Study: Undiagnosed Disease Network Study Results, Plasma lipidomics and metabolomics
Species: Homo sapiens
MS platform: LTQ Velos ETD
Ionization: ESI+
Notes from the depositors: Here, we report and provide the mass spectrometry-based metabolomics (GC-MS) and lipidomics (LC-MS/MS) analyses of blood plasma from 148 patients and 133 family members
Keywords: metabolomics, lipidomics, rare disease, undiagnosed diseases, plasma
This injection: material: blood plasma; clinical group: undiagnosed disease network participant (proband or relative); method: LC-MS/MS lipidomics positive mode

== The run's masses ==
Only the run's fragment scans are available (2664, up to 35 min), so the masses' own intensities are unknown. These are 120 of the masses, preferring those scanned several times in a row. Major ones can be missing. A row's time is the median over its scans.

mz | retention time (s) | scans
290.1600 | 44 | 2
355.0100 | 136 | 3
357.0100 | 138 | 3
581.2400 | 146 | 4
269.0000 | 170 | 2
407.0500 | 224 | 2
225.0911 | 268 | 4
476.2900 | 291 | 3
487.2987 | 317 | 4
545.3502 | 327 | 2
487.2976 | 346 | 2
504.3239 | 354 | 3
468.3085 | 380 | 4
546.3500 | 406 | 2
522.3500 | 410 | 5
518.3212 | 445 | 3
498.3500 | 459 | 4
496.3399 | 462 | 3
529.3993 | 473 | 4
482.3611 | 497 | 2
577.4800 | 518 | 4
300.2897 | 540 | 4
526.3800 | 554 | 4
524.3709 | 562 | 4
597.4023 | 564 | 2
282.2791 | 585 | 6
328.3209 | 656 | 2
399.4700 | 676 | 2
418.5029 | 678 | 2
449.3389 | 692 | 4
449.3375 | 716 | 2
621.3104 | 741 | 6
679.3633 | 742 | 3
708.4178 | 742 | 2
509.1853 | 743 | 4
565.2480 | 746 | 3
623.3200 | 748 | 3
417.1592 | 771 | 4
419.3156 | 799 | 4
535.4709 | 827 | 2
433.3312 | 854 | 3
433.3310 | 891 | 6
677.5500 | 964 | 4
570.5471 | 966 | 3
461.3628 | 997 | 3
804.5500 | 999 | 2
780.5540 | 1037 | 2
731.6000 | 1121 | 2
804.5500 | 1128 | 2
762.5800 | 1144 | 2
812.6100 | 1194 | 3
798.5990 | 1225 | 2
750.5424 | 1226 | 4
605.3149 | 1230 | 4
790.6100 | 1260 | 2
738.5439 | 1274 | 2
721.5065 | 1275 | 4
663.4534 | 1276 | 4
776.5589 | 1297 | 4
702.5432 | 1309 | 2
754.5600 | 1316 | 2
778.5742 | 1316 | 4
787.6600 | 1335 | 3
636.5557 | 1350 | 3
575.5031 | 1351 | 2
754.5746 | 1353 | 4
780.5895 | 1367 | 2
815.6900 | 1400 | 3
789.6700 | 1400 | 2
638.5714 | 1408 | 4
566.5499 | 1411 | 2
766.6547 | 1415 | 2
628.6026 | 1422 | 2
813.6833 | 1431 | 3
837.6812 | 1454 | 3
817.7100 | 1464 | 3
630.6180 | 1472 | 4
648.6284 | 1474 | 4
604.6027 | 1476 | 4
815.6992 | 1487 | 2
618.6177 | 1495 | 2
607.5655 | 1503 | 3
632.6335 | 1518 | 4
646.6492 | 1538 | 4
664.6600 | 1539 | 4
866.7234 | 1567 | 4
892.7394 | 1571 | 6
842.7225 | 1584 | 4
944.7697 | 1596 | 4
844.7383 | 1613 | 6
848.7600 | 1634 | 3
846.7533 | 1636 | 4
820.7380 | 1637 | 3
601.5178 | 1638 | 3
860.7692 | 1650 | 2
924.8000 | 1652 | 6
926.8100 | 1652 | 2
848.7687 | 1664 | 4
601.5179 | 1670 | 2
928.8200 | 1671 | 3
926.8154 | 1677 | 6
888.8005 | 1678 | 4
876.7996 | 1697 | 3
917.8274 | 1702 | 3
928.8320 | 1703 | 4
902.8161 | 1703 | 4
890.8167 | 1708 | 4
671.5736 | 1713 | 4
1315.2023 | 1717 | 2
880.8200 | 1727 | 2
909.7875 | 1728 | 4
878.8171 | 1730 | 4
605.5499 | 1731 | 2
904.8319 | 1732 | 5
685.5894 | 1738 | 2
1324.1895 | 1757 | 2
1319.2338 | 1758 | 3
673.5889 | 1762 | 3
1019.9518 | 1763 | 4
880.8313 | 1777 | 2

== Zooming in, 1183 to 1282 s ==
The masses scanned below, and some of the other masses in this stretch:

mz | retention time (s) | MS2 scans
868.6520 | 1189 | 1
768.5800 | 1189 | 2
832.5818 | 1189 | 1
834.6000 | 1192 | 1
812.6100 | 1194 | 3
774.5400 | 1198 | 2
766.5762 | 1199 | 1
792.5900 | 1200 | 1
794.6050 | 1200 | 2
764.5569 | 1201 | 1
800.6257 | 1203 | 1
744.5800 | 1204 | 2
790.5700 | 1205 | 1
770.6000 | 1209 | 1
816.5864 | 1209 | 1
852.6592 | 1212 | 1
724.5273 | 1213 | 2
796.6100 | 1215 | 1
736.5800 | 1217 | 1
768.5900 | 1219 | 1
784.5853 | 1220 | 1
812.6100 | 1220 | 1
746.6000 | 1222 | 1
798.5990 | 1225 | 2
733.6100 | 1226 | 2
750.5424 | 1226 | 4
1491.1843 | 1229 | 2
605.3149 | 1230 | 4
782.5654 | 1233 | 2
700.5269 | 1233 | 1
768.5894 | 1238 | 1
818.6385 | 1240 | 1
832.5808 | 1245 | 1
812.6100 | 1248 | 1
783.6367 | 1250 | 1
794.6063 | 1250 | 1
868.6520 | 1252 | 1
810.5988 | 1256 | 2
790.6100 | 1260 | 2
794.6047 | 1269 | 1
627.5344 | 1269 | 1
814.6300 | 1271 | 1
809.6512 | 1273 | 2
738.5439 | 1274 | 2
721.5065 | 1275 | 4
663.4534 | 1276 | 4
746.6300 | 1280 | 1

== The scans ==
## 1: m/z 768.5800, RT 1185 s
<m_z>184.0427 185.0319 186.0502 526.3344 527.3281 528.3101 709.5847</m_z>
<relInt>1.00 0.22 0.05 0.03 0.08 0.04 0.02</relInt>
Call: Best ion formula, uncertain: C44H81NO7P+. What was isolated is the M+2 isotope of that ion.

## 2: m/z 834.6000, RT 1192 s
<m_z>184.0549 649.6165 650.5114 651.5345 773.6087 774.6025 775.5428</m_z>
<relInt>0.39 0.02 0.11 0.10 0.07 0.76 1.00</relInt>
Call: Best ion formula, uncertain: C48H85NO8P+. Some main peaks are unassigned, so the spectrum may be mixed.

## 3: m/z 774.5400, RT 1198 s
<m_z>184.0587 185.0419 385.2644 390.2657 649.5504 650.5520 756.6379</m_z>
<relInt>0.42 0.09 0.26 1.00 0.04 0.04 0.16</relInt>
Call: Best ion formula, uncertain: C45H77NO7P+. A better scan would help confirm this.
Peak formulas, by exact mass: 390.2657 C23H36NO4+; 650.5520 C43H72NO3+

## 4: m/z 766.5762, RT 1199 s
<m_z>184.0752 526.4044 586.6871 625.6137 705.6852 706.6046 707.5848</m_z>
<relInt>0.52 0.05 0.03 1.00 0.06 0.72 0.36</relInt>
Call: Best ion formula, uncertain: C44H81NO7P+. A better scan would help confirm this.

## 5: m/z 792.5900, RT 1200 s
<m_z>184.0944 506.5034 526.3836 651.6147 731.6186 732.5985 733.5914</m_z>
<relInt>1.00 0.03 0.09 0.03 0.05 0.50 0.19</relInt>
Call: Best ion formula, uncertain: C46H83NO7P+.

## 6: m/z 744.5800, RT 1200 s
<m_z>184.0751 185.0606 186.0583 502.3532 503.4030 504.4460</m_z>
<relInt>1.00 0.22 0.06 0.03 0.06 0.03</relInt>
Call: A weak lead: PC O-34:3, C42H80NO7P, [M+H]+. What was isolated is the M+2 isotope of that ion.

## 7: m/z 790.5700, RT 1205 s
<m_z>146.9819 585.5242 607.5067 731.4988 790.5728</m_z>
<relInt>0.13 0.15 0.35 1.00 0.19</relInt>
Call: Likely formula C44H82NO7P ([M+Na]+, ion C44H82NNaO7P+). Likely class: Glycerophospholipids.
Peak formulas, by exact mass: 146.9819 C2H5NaO4P+; 731.4988 C41H73NaO7P+ (C3H9N lost); 790.5728 C44H82NNaO7P+ (precursor)

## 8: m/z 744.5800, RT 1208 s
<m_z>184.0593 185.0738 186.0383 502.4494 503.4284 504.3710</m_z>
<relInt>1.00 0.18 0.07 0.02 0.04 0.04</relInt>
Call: Best ion formula, uncertain: C42H81NO7P+. What was isolated is the M+2 isotope of that ion.

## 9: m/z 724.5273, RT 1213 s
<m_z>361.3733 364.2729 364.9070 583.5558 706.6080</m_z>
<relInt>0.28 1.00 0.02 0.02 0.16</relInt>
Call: Composition C41H75NO7P+; not identified further. Likely class: Glycerophospholipids. A better scan would help confirm this.

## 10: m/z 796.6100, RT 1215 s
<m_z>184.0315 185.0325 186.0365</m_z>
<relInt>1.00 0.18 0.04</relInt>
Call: A weak lead: PC O-38:5, C46H84NO7P, [M+H]+. What was isolated is the M+2 isotope of that ion.

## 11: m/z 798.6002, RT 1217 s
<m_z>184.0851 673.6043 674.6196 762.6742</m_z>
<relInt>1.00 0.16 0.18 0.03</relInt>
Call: Best ion formula, uncertain: C45H85NO8P+. Likely class: Glycerophospholipids. A better scan would help confirm this.

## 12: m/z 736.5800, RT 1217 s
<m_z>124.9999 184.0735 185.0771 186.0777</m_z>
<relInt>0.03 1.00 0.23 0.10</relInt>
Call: A weak lead: PC O-32:0;O, C40H82NO8P, [M+H]+.
Peak formulas, by exact mass: 184.0735 C5H15NO4P+

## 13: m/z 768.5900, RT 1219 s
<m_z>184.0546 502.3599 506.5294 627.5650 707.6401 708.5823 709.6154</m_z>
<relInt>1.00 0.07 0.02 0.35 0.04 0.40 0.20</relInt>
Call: Best ion formula, uncertain: C44H83NO7P+.

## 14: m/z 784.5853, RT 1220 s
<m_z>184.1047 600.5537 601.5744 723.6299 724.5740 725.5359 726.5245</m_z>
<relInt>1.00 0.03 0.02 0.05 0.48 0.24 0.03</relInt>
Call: Composition C44H83NO8P+; not identified further. A better scan would help confirm this. Some main peaks are unassigned, so the spectrum may be mixed.

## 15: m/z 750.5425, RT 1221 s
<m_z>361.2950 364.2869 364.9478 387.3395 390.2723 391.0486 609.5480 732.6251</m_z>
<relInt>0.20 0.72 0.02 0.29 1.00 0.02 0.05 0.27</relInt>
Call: Best ion formula, uncertain: C43H77NO7P+. A better scan would help confirm this. Some main peaks are unassigned, so the spectrum may be mixed.

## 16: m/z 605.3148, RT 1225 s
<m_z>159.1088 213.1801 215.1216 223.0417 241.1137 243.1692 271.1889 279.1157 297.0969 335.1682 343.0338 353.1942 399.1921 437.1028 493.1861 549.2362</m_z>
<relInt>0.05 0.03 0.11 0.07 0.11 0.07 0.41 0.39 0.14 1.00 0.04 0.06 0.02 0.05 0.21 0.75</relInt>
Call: [M+H]+ of C33H50O6P2, probably Bis (2,4-di-tert-butylphenyl) pentaerythritol diphosphite, CC(C)(C)c1ccc(OP2OCC3(CO2)COP(Oc2ccc(C(C)(C)C)cc2C(C)(C)C)OC3)c(C(C)(C)C)c1. Likely class: Benzene and substituted derivatives. A better scan would help confirm this.
Chance of each structure for C33H50O6P2 [M+H]+: Bis (2,4-di-tert-butylphenyl) pentaerythritol diphosphite, CC(C)(C)c1ccc(OP2OCC3(CO2)COP(Oc2ccc(C(C)(C)C)cc2C(C)(C)C)OC3)c(C(C)(C)C)c1, p=0.73; something else, p=0.27

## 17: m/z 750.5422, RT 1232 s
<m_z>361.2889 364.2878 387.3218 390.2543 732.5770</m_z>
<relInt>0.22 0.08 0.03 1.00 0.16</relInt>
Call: Composition C43H77NO7P+; not identified further. Likely class: Glycerophospholipids. A better scan would help confirm this.
Peak formulas, by exact mass: 361.2889 C27H37+

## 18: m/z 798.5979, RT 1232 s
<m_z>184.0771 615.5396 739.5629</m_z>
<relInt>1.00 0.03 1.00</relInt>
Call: Best ion formula, uncertain: C45H85NO8P+. Likely class: Glycerophospholipids. A better scan would help confirm this.
Peak formulas, by exact mass: 739.5629 C43H80O7P+ (C2H5NO lost)

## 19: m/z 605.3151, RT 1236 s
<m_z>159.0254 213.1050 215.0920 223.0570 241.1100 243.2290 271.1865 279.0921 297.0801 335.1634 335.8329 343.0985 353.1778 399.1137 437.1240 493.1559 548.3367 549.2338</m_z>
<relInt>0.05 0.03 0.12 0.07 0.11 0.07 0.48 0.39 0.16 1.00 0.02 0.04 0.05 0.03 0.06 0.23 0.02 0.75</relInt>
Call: Composition C33H51O6P2+; not identified further. A better scan would help confirm this.

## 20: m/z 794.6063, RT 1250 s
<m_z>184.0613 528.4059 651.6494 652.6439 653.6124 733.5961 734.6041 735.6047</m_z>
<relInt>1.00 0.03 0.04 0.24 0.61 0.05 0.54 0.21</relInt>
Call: A weak lead: PC 38:3, C46H86NO8P, [M+H-H2O]+. A better scan would help confirm this.
Peak formulas, by exact mass: 184.0613 C8H10NO4+

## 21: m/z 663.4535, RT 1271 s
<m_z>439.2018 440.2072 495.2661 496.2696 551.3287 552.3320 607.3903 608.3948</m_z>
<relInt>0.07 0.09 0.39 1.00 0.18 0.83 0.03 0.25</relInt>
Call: [M+H]+ of C42H63O4P, probably Tris(2,4-di-tert-butylphenyl)phosphate, CC(C)(C)c1ccc(OP(=O)(Oc2ccc(C(C)(C)C)cc2C(C)(C)C)Oc2ccc(C(C)(C)C)cc2C(C)(C)C)c(C(C)(C)C)c1.

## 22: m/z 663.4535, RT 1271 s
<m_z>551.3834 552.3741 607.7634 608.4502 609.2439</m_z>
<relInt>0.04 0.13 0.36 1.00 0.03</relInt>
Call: Composition C42H64O4P+; not identified further. A better scan would help confirm this. Some main peaks are unassigned, so the spectrum may be mixed.

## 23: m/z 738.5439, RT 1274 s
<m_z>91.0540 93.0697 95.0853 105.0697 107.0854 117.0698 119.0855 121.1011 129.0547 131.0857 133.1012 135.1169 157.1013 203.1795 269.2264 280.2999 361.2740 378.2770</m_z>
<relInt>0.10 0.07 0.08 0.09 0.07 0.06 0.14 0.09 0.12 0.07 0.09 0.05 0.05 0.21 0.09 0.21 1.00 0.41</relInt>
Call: Composition C42H77NO7P+; not identified further. Likely class: Glycerophospholipids.
Peak formulas, by exact mass: 91.0540 C7H7+; 93.0697 C7H9+; 95.0853 C7H11+; 105.0697 C8H9+; 107.0854 C8H11+; 117.0698 C9H9+; 119.0855 C9H11+; 121.1011 C9H13+; 129.0547 C6H9O3+; 131.0857 C10H11+; 133.1012 C10H13+; 135.1169 C10H15+; 157.1013 C12H13+; 203.1795 C15H23+; 269.2264 C20H29+; 280.2999 C19H38N+; 361.2740 C23H37O3+; 378.2770 C19H41NO4P+

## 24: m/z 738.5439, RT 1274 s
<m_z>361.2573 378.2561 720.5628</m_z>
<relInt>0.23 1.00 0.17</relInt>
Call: Composition C42H77NO7P+; not identified further. Likely class: Glycerophospholipids. A better scan would help confirm this.

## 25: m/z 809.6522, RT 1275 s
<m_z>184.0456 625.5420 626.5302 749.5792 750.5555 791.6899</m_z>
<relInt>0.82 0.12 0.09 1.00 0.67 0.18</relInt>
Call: Best ion formula, uncertain: C47H90N2O6P+. A better scan would help confirm this. Some main peaks are unassigned, so the spectrum may be mixed.

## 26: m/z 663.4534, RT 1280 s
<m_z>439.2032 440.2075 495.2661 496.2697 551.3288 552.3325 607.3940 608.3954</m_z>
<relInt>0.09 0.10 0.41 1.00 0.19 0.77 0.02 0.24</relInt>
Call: [M+H]+ of C42H63O4P, probably Tris(2,4-di-tert-butylphenyl)phosphate, CC(C)(C)c1ccc(OP(=O)(Oc2ccc(C(C)(C)C)cc2C(C)(C)C)Oc2ccc(C(C)(C)C)cc2C(C)(C)C)c(C(C)(C)C)c1.

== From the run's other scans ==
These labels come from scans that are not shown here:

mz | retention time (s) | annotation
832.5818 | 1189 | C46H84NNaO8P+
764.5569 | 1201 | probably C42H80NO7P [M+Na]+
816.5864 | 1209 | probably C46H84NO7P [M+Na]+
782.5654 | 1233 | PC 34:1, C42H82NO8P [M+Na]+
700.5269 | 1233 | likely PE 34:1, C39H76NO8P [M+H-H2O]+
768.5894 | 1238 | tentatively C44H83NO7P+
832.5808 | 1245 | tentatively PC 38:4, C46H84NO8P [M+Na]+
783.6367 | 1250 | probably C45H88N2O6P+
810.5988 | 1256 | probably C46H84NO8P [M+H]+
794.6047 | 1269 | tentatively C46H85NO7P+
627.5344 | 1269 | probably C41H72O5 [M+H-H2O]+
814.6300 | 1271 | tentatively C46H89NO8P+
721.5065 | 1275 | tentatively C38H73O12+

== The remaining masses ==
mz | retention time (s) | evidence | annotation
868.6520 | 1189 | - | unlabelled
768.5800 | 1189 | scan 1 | perhaps an isotope peak of C44H81NO7P+
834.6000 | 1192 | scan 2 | tentatively C48H85NO8P+ (the spectrum may be mixed)
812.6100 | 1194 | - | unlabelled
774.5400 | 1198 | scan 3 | tentatively C45H77NO7P+
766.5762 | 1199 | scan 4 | tentatively C44H81NO7P+
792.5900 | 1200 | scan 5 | tentatively C46H83NO7P+
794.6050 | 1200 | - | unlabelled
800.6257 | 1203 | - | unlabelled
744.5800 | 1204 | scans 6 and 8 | perhaps an isotope peak of C42H81NO7P+
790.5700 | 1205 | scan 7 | probably C44H82NO7P [M+Na]+
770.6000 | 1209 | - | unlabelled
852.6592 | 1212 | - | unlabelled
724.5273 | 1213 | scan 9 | probably C41H75NO7P+
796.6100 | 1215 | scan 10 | perhaps an isotope peak of C46H85NO7P+
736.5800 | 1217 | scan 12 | tentatively PC O-32:0;O, C40H82NO8P [M+H]+
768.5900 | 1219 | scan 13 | tentatively C44H83NO7P+
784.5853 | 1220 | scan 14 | probably C44H83NO8P+ (the spectrum may be mixed)
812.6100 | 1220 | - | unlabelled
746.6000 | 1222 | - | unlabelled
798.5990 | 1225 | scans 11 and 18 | tentatively C45H85NO8P+
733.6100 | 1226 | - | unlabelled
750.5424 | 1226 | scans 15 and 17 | tentatively C43H77NO7P+ (the spectrum may be mixed)
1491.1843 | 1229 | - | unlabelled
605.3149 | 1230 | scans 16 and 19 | likely Bis (2,4-di-tert-butylphenyl) pentaerythritol diphosphite, C33H50O6P2 [M+H]+, usually a lab contaminant
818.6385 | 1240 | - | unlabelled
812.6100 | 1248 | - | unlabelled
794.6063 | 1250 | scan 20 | tentatively PC 38:3, C46H86NO8P [M+H-H2O]+
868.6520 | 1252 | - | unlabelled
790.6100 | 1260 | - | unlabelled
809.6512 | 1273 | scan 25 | tentatively C47H90N2O6P+ (the spectrum may be mixed)
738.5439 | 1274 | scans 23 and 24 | C42H77NO7P+
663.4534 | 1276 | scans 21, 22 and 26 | likely Tris(2,4-di-tert-butylphenyl)phosphate, C42H63O4P [M+H]+, usually a lab contaminant
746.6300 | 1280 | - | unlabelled